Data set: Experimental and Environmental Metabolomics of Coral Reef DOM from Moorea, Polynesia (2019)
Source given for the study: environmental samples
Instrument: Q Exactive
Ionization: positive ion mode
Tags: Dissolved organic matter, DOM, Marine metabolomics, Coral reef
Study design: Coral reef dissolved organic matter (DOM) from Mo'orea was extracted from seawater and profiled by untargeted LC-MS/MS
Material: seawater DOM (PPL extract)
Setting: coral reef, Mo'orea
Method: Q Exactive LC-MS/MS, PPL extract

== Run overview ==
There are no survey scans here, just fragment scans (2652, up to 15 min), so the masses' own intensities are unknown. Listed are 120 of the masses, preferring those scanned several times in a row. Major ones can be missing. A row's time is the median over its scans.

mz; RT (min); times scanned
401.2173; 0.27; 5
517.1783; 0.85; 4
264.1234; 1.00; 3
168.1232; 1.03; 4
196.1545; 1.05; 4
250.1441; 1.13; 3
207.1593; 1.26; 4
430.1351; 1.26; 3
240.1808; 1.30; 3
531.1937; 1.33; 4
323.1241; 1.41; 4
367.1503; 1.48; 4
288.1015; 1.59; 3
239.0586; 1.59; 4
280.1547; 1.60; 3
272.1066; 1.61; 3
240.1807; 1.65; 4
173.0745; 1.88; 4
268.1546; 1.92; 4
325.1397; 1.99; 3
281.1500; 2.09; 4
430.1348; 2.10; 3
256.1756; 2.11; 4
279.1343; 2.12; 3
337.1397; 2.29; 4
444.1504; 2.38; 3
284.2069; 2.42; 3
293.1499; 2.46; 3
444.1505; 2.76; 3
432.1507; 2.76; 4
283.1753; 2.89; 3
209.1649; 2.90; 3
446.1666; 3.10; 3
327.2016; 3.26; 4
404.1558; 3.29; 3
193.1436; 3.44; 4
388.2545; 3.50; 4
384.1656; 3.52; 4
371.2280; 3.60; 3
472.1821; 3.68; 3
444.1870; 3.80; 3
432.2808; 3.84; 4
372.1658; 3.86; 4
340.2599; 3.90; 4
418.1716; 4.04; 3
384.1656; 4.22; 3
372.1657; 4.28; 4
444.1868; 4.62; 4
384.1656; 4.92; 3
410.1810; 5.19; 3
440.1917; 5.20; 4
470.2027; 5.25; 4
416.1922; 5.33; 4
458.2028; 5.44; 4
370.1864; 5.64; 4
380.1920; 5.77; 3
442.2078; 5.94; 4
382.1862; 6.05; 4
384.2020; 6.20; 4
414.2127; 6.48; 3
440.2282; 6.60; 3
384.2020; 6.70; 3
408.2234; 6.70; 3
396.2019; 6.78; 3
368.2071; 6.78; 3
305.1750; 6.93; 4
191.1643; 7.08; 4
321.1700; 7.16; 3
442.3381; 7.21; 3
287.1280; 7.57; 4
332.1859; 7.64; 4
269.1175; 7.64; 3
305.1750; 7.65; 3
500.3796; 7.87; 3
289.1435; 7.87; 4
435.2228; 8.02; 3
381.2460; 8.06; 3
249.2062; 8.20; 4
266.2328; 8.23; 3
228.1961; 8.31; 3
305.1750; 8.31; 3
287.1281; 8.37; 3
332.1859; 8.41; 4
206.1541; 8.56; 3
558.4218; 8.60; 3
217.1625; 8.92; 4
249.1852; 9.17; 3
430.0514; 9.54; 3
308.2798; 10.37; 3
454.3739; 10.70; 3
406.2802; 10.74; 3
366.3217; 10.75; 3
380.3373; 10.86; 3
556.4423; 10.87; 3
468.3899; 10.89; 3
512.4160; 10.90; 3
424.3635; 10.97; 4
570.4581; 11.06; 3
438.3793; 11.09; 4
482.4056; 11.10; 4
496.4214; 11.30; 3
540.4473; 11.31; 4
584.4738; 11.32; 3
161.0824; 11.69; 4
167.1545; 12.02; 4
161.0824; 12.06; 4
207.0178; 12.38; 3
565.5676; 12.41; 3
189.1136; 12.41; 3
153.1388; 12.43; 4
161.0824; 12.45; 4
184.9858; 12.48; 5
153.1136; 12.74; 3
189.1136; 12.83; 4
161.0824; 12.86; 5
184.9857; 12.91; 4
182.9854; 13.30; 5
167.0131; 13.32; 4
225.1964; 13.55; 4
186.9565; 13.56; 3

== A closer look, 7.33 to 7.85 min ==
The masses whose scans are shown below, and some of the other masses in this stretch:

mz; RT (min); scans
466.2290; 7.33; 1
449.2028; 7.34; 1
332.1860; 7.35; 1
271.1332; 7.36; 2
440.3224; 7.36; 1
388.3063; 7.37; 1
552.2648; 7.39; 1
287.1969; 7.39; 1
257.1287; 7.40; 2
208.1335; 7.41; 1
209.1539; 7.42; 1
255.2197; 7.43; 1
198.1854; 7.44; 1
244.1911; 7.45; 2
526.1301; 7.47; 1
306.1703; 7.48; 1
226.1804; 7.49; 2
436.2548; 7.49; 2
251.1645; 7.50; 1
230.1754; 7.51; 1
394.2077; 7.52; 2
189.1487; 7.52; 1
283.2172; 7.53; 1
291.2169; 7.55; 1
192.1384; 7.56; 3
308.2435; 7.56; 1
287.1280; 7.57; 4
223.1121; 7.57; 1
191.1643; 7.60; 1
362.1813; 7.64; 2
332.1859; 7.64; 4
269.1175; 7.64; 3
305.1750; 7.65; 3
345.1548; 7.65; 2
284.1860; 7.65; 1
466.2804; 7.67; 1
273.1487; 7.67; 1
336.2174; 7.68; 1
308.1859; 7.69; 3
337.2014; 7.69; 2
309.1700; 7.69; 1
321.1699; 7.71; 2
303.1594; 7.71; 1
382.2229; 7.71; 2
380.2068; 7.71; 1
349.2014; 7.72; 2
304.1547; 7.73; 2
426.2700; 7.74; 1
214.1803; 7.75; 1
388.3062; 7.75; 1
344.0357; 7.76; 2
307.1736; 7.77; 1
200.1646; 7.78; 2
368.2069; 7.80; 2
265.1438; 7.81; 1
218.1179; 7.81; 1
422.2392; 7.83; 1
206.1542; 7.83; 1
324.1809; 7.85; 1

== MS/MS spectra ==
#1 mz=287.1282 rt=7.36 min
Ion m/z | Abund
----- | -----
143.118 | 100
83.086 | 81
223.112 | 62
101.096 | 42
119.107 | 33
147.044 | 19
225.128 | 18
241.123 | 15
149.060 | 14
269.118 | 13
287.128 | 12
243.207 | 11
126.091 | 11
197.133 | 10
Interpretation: Ion formula C17H19O4+; adduct and structure open. Estimated probability 0.95.
Annotated peaks:
  287.128: C17H19O4+ precursor
  269.118: C17H17O3+ (H2O lost)
  241.123: C16H17O2+ (CH2O2 lost)
  225.128: C16H17O+ (CH2O3 lost)
  223.112: C16H15O+ (CH2O2 + H2O lost)
  197.133: C15H17+ (C2H2O4 lost)
  149.060: C9H9O2+ (C8H10O2 lost)
  147.044: C9H7O2+ (C8H12O2 lost)
  101.096: C6H13O+ (C11H6O3 lost)
  83.086: C6H11+

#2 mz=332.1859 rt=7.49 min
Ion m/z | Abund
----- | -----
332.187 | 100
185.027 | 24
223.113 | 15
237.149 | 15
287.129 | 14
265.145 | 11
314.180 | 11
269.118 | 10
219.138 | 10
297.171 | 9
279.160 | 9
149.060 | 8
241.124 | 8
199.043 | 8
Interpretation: Best ion formula, uncertain: C19H26NO4+. Estimated probability 0.72.
Annotated peaks:
  332.187: C19H26NO4+ precursor
  279.160: C16H23O4+ (C3H3N lost)
  269.118: C17H17O3+
  265.145: C15H21O4+ (C4H5N lost)
  237.149: C14H21O3+ (C5H5NO lost)
  219.138: C14H19O2+ (C5H7NO2 lost)
  149.060: C9H9O2+ (C10H17NO2 lost)

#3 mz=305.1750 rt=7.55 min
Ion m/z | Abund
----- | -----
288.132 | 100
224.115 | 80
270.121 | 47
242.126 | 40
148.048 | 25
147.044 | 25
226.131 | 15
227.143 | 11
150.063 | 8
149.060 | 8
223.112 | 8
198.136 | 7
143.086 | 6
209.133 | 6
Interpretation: Ion formula C18H25O4+; adduct and structure open. This scan alone may not settle the call. Some main peaks are unassigned, so the spectrum may be mixed.

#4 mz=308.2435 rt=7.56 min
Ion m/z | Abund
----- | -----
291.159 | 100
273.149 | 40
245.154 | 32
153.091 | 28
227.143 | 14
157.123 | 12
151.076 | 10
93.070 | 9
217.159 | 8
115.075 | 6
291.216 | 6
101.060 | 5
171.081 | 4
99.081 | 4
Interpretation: Ion formula C15H34NO5+; adduct and structure open. This scan alone may not settle the call. Some main peaks are unassigned, so the spectrum may be mixed.

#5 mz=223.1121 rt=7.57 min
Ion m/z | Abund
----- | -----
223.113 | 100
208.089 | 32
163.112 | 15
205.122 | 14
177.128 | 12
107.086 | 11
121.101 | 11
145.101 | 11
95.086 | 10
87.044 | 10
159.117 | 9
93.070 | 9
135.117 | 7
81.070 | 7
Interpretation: Ion formula C16H15O+; adduct and structure open.

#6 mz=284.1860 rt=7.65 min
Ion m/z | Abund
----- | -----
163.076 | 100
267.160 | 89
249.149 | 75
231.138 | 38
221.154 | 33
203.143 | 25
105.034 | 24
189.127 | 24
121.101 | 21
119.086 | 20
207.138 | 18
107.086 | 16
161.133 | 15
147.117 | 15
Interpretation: Likely formula C15H22O4 ([M+NH4]+, ion C15H26NO4+). Estimated probability 0.96.
Annotated peaks:
  267.160: C15H23O4+ (NH3 lost)
  249.149: C15H21O3+ (H2O + NH3 lost)
  231.138: C15H19O2+ (2 H2O + NH3 lost)
  221.154: C14H21O2+ (CH5NO2 lost)
  207.138: C13H19O2+ (C2H7NO2 lost)
  203.143: C14H19O+
  189.127: C13H17O+
  161.133: C12H17+ (C3H9NO4 lost)
  147.117: C11H15+ (C4H11NO4 lost)
  121.101: C9H13+ (C6H13NO4 lost)
  119.086: C9H11+ (C6H15NO4 lost)
  107.086: C8H11+ (C7H15NO4 lost)
  105.034: C7H5O+

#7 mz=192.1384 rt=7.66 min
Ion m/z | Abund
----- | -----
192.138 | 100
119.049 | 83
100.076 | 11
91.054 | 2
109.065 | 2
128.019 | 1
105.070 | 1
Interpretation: DEET, CCN(CC)C(=O)c1cccc(C)c1; C12H17NO, [M+H]+. No standard was run. Estimated probability 0.94. Class: Benzene and substituted derivatives.
Structure candidates for C12H17NO [M+H]+, most likely first:
  DEET, CCN(CC)C(=O)c1cccc(C)c1: 0.94
  other: 0.06
Annotated peaks:
  192.138: C12H18NO+ precursor
  119.049: C8H7O+ (C4H11N lost)
  100.076: C5H10NO+ (C7H8 lost)

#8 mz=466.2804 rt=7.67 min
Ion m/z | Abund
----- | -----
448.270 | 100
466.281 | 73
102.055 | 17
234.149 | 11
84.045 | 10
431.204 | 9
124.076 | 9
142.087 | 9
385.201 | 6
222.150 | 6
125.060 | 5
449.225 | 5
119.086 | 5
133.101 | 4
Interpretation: Ion formula C25H40NO7+; adduct and structure open. Estimated probability 1.00.
Annotated peaks:
  466.281: C25H40NO7+ precursor
  448.270: C25H38NO6+ (H2O lost)
  385.201: C23H29O5+
  234.149: C14H20NO2+
  222.150: C13H20NO2+
  142.087: C7H12NO2+
  133.101: C10H13+
  125.060: C7H9O2+
  124.076: C7H10NO+
  119.086: C9H11+
  102.055: C4H8NO2+
  84.045: C4H6NO+

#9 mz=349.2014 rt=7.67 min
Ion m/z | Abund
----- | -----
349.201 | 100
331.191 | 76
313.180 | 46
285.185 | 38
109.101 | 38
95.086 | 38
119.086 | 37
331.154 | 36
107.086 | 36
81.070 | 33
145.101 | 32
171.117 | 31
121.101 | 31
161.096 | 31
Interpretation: Likely formula C20H28O5 ([M+H]+, ion C20H29O5+). Estimated probability 0.90.
Annotated peaks:
  349.201: C20H29O5+ precursor
  331.191: C20H27O4+ (H2O lost)
  313.180: C20H25O3+ (2 H2O lost)
  285.185: C19H25O2+ (CH2O2 + H2O lost)
  171.117: C13H15+ (C7H14O5 lost)
  161.096: C11H13O+ (C9H16O4 lost)
  145.101: C11H13+
  121.101: C9H13+
  119.086: C9H11+
  109.101: C8H13+
  107.086: C8H11+
  95.086: C7H11+
  81.070: C6H9+

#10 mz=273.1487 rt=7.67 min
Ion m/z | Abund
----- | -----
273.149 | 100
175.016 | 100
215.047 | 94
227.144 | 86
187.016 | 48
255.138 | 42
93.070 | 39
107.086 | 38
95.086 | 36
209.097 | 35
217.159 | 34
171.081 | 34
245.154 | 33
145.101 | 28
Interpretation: Ion formula C17H21O3+; adduct and structure open. Estimated probability 0.99.
Annotated peaks:
  273.149: C17H21O3+ precursor
  255.138: C17H19O2+ (H2O lost)
  245.154: C16H21O2+ (CO lost)
  227.144: C16H19O+ (CH2O2 lost)
  217.159: C15H21O+ (C2O2 lost)
  209.097: C15H13O+
  171.081: C12H11O+ (C5H10O2 lost)
  145.101: C11H13+ (C6H8O3 lost)
  107.086: C8H11+ (C9H10O3 lost)
  95.086: C7H11+ (C10H10O3 lost)
  93.070: C7H9+ (C10H12O3 lost)

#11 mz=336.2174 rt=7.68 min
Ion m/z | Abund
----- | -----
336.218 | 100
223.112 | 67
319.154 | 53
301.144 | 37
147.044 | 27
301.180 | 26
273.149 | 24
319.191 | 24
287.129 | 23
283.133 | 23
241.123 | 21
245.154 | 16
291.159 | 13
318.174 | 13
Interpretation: Likely formula C19H26O4 ([M+NH4]+, ion C19H30NO4+). Estimated probability 0.90.
Annotated peaks:
  336.218: C19H30NO4+ precursor
  319.191: C19H27O4+ (NH3 lost)
  301.180: C19H25O3+ (H2O + NH3 lost)
  291.159: C17H23O4+ (C2H7N lost)
  273.149: C17H21O3+
  245.154: C16H21O2+ (C3H9NO2 lost)
  241.123: C16H17O2+
  223.112: C16H15O+
  147.044: C9H7O2+ (C10H23NO2 lost)

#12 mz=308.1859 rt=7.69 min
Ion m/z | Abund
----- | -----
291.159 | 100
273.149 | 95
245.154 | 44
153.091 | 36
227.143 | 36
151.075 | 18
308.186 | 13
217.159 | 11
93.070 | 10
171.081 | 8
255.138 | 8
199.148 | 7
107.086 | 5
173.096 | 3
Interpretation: Likely formula C17H22O4 ([M+NH4]+, ion C17H26NO4+). Estimated probability 0.99.
Annotated peaks:
  308.186: C17H26NO4+ precursor
  291.159: C17H23O4+ (NH3 lost)
  273.149: C17H21O3+ (H2O + NH3 lost)
  255.138: C17H19O2+ (2 H2O + NH3 lost)
  245.154: C16H21O2+ (CH5NO2 lost)
  227.143: C16H19O+
  217.159: C15H21O+ (C2H5NO3 lost)
  199.148: C15H19+ (C2H7NO4 lost)
  153.091: C9H13O2+ (C8H13NO2 lost)
  151.075: C9H11O2+ (C8H15NO2 lost)
  107.086: C8H11+
  93.070: C7H9+

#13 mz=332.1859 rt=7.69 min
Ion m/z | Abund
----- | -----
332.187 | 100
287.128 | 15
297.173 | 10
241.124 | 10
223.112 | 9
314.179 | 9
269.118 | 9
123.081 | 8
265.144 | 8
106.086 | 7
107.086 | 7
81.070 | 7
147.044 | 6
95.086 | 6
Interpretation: Ion formula C19H26NO4+; adduct and structure open. Estimated probability 1.00.
Annotated peaks:
  332.187: C19H26NO4+ precursor
  297.173: C19H23NO2+•
  287.128: C17H19O4+ (C2H7N lost)
  269.118: C17H17O3+
  265.144: C15H21O4+ (C4H5N lost)
  223.112: C16H15O+
  147.044: C9H7O2+ (C10H19NO2 lost)
  123.081: C8H11O+
  107.086: C8H11+
  106.086: C4H12NO2+
  95.086: C7H11+
  81.070: C6H9+

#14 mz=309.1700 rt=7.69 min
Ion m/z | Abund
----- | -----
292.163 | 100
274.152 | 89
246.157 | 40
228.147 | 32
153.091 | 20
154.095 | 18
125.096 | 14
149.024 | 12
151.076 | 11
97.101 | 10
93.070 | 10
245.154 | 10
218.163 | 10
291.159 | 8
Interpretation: Best ion formula, uncertain: C17H25O5+. Some main peaks are unassigned, so the spectrum may be mixed.

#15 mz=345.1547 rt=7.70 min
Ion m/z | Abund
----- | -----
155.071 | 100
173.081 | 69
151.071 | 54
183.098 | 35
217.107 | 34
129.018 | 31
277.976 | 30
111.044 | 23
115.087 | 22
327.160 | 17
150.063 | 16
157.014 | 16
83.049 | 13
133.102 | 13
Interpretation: The ion at 173.081 would be the monomer if this is a proton-bound dimer. Fragments with one fitting formula: 173.081 C8H13O4+, 157.014 C6H5O5+, 155.071 C8H11O3+, 133.102 C10H13+, 129.018 C5H5O4+, 115.087 C5H11N2O+, 111.044 C6H7O2+, 83.049 C5H7O+. Formula: undetermined. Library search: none.

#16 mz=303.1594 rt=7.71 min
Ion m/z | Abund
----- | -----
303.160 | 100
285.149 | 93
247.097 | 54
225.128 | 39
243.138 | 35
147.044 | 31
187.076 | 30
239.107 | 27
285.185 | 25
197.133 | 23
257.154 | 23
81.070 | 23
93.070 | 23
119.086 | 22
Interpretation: Ion formula C18H23O4+; adduct and structure open. Estimated probability 1.00.
Annotated peaks:
  303.160: C18H23O4+ precursor
  285.149: C18H21O3+ (H2O lost)
  257.154: C17H21O2+ (CH2O2 lost)
  247.097: C14H15O4+ (C4H8 lost)
  243.138: C16H19O2+ (C2H4O2 lost)
  239.107: C16H15O2+
  225.128: C16H17O+ (C2H6O3 lost)
  197.133: C15H17+ (C3H6O4 lost)
  187.076: C12H11O2+ (C6H12O2 lost)
  147.044: C9H7O2+ (C9H16O2 lost)
  119.086: C9H11+ (C9H12O4 lost)
  93.070: C7H9+
  81.070: C6H9+

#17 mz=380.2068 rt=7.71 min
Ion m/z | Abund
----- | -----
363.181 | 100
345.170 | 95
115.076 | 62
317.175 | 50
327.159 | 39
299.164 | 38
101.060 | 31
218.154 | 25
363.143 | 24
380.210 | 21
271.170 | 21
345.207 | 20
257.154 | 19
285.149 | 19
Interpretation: Ion formula C20H30NO6+; adduct and structure open. Estimated probability 1.00.
Annotated peaks:
  380.210: C20H30NO6+ precursor
  363.181: C20H27O6+ (NH3 lost)
  345.170: C20H25O5+ (H2O + NH3 lost)
  327.159: C20H23O4+ (2 H2O + NH3 lost)
  317.175: C19H25O4+ (CH5NO2 lost)
  299.164: C19H23O3+
  285.149: C18H21O3+
  271.170: C18H23O2+ (C2H7NO4 lost)
  257.154: C17H21O2+ (C3H9NO4 lost)
  218.154: C14H20NO+ (C6H10O5 lost)
  115.076: C6H11O2+
  101.060: C5H9O2+

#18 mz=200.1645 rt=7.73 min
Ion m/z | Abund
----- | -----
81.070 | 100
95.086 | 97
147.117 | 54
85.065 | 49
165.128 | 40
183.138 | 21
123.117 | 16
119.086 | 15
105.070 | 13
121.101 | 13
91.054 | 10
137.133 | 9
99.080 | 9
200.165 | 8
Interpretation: Ion formula C11H22NO2+; adduct and structure open. Estimated probability 0.96.
Annotated peaks:
  200.165: C11H22NO2+ precursor
  183.138: C11H19O2+ (NH3 lost)
  165.128: C11H17O+ (H2O + NH3 lost)
  147.117: C11H15+ (2 H2O + NH3 lost)
  137.133: C10H17+ (CH5NO2 lost)
  123.117: C9H15+ (C2H7NO2 lost)
  121.101: C9H13+
  119.086: C9H11+
  105.070: C8H9+
  99.080: C6H11O+ (C5H11NO lost)
  95.086: C7H11+ (C4H11NO2 lost)
  91.054: C7H7+
  85.065: C5H9O+ (C6H13NO lost)
  81.070: C6H9+ (C5H13NO2 lost)

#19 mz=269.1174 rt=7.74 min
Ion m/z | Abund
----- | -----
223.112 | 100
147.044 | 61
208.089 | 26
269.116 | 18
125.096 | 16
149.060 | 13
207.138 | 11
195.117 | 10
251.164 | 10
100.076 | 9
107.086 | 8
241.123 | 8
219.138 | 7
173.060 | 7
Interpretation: Ion formula C17H17O3+; adduct and structure open. Estimated probability 1.00.
Annotated peaks:
  269.116: C17H17O3+ precursor
  241.123: C16H17O2+ (CO lost)
  223.112: C16H15O+ (CH2O2 lost)
  208.089: C15H12O+•
  195.117: C15H15+ (C2H2O3 lost)
  173.060: C11H9O2+ (C6H8O lost)
  149.060: C9H9O2+ (C8H8O lost)
  147.044: C9H7O2+ (C8H10O lost)
  107.086: C8H11+ (C9H6O3 lost)

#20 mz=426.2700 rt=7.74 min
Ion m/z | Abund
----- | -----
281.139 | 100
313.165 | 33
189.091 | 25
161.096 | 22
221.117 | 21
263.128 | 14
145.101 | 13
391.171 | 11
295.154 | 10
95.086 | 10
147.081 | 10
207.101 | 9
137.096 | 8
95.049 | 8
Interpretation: Fragments with one fitting formula: 145.101 C11H13+, 137.096 C9H13O+, 95.086 C7H11+, 95.049 C6H7O+. Formula candidates: C19H40NO9+, score 0.20. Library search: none.

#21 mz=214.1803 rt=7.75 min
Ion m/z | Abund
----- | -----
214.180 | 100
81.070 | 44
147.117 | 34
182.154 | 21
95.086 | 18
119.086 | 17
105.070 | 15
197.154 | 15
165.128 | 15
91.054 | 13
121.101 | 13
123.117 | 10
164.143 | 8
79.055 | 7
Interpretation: Ion formula C12H24NO2+; adduct and structure open. Estimated probability 1.00.
Annotated peaks:
  214.180: C12H24NO2+ precursor
  197.154: C12H21O2+ (NH3 lost)
  182.154: C11H20NO+ (CH4O lost)
  165.128: C11H17O+
  164.143: C11H18N+
  147.117: C11H15+
  123.117: C9H15+ (C3H9NO2 lost)
  121.101: C9H13+
  119.086: C9H11+
  105.070: C8H9+
  95.086: C7H11+ (C5H13NO2 lost)
  91.054: C7H7+
  81.070: C6H9+ (C6H15NO2 lost)
  79.055: C6H7+

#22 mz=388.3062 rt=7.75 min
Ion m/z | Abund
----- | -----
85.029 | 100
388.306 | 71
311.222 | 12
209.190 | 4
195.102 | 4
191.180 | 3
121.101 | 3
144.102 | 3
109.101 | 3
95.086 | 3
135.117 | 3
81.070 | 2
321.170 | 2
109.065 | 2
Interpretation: Fragments are those of a acylcarnitine. Mass fits CAR 14:0;O, C21H41NO5, as [M+H]+.
Annotated peaks:
  388.306: C21H42NO5+ precursor
  311.222: C18H31O4+
  209.190: C14H25O+ (C7H17NO4 lost)
  85.029: C4H5O2+

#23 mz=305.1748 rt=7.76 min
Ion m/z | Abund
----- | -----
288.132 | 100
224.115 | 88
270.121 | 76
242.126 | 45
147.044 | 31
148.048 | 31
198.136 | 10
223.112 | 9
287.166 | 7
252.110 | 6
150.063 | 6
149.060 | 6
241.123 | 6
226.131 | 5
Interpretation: Ion formula C18H25O4+; adduct and structure open. This scan alone may not settle the call. Some main peaks are unassigned, so the spectrum may be mixed.

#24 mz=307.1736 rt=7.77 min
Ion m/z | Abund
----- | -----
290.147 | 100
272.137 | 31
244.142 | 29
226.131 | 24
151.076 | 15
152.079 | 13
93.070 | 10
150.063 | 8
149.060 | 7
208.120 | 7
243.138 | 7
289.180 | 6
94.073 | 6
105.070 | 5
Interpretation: Best ion formula, uncertain: C17H24NO4+. The selected precursor is its M+1 isotope peak.

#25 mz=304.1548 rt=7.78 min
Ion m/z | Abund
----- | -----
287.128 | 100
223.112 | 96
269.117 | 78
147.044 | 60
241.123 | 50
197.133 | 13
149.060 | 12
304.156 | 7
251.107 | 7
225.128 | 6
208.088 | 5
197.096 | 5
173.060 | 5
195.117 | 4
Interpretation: Likely formula C17H18O4 ([M+NH4]+, ion C17H22NO4+). Estimated probability 0.96.
Annotated peaks:
  304.156: C17H22NO4+ precursor
  287.128: C17H19O4+ (NH3 lost)
  269.117: C17H17O3+ (H2O + NH3 lost)
  251.107: C17H15O2+ (2 H2O + NH3 lost)
  241.123: C16H17O2+ (CH5NO2 lost)
  225.128: C16H17O+ (CH5NO3 lost)
  223.112: C16H15O+
  197.133: C15H17+ (C2H5NO4 lost)
  197.096: C14H13O+ (C3H9NO3 lost)
  173.060: C11H9O2+ (C6H13NO2 lost)
  149.060: C9H9O2+ (C8H13NO2 lost)
  147.044: C9H7O2+ (C8H15NO2 lost)

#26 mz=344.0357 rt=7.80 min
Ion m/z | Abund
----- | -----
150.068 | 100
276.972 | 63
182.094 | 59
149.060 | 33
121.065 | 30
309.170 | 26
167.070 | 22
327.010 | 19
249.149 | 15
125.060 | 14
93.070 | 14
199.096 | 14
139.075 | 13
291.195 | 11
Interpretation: Losses from the precursor: NH3 to 327.010. Fragments with one fitting formula: 125.060 C7H9O2+, 121.065 C8H9O+, 93.070 C7H9+. Formula candidates: C14H15ClNO5S+, score 0.37. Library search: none.

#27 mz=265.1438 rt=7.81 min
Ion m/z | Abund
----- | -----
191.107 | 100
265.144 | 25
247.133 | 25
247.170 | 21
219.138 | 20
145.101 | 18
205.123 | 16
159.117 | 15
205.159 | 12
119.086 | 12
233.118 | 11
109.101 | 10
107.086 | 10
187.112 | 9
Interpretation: Ion formula C15H21O4+; adduct and structure open. Estimated probability 1.00.
Annotated peaks:
  265.144: C15H21O4+ precursor
  247.133: C15H19O3+ (H2O lost)
  233.118: C14H17O3+ (CH4O lost)
  219.138: C14H19O2+ (CH2O2 lost)
  205.123: C13H17O2+ (C2H4O2 lost)
  191.107: C12H15O2+ (C3H6O2 lost)
  187.112: C13H15O+ (C2H6O3 lost)
  159.117: C12H15+ (C3H6O4 lost)
  145.101: C11H13+ (C4H8O4 lost)
  119.086: C9H11+ (C6H10O4 lost)
  109.101: C8H13+ (C7H8O4 lost)
  107.086: C8H11+ (C7H10O4 lost)

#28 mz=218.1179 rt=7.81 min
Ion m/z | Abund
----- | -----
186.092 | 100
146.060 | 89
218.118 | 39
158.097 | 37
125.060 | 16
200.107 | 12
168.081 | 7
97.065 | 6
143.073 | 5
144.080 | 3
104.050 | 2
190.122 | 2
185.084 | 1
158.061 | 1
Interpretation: Likely formula C13H15NO2 ([M+H]+, ion C13H16NO2+). Estimated probability 0.77.
Annotated peaks:
  218.118: C13H16NO2+ precursor
  200.107: C13H14NO+ (H2O lost)
  186.092: C12H12NO+ (CH4O lost)
  168.081: C12H10N+
  158.097: C11H12N+ (C2H4O2 lost)
  146.060: C9H8NO+ (C4H8O lost)
  125.060: C7H9O2+ (C6H7N lost)
  97.065: C6H9O+ (C7H7NO lost)

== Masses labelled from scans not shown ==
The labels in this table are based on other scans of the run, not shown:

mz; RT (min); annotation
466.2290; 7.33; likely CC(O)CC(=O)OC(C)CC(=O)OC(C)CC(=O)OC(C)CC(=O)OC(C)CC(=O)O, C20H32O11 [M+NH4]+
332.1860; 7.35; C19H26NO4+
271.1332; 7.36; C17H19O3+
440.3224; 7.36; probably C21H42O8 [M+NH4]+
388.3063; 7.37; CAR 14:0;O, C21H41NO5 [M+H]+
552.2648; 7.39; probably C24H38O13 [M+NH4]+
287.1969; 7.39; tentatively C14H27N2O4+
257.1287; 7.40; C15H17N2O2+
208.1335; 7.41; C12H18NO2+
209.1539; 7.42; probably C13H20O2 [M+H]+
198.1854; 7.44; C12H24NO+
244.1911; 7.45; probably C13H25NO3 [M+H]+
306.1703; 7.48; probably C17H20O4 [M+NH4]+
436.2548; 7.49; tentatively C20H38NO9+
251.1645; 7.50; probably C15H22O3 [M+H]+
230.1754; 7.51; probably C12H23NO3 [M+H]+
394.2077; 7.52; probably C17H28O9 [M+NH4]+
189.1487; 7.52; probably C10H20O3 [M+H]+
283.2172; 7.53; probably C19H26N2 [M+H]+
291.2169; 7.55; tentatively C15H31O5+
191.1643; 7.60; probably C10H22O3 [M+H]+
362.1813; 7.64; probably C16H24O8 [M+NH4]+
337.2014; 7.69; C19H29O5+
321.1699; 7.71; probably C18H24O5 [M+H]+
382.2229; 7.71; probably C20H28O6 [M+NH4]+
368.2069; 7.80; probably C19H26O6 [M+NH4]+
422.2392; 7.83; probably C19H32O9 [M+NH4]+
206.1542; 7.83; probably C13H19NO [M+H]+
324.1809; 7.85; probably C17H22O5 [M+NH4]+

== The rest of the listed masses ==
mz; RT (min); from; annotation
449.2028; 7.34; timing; probably [M+H]+ of the molecule that gives 466.2290 (C20H32O11)
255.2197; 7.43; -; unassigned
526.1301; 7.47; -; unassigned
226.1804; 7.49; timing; probably [M+NH4]+ of the molecule that gives 209.1539 (C13H20O2)
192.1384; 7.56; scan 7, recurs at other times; DEET, C12H17NO [M+H]+ (perhaps background, or a peak's tail)
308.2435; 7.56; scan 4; probably C15H34NO5+ (the spectrum may be mixed)
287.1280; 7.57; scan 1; C17H19O4+
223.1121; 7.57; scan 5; probably C16H15O+
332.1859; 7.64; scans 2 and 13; tentatively C19H26NO4+
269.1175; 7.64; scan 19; C17H17O3+
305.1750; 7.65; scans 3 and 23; probably C18H25O4+ (the spectrum may be mixed)
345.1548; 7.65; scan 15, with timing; probably [M+H]+ of the molecule that gives 362.1813 (C16H24O8)
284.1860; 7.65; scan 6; probably C15H22O4 [M+NH4]+
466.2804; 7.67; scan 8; C25H40NO7+
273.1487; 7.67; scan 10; C17H21O3+
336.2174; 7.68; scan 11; probably C19H26O4 [M+NH4]+
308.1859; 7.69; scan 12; probably C17H22O4 [M+NH4]+
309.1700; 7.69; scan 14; tentatively C17H25O5+ (the spectrum may be mixed)
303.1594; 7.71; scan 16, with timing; probably [M+H-H2O]+ of the molecule that gives 321.1699 (C18H24O5)
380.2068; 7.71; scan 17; C20H30NO6+
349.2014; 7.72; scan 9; probably C20H28O5 [M+H]+
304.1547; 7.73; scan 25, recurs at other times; probably C17H18O4 [M+NH4]+ (perhaps background, or a peak's tail)
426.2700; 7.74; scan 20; unassigned
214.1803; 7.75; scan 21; C12H24NO2+
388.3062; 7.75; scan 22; CAR 14:0;O, C21H41NO5 [M+H]+
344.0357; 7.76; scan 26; unassigned
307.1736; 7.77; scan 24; perhaps an isotope peak of C17H24NO4+
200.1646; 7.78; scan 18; C11H22NO2+
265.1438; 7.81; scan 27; C15H21O4+
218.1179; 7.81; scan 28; probably C13H15NO2 [M+H]+

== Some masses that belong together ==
- At 7.33 min, 2 masses probably come from one molecule, likely CC(O)CC(=O)OC(C)CC(=O)OC(C)CC(=O)OC(C)CC(=O)OC(C)CC(=O)O (C20H32O11): 466.2290 [M+NH4]+ and 449.2028 [M+H]+.
- At 7.42 min, 2 masses probably come from one molecule, C13H20O2: 209.1539 [M+H]+ and 226.1804 [M+NH4]+.
- At 7.64 min, 2 masses probably come from one molecule, C16H24O8: 362.1813 [M+NH4]+ and 345.1548 [M+H]+.
- At 7.71 min, 2 masses probably come from one molecule, C18H24O5: 321.1699 [M+H]+ and 303.1594 [M+H-H2O]+.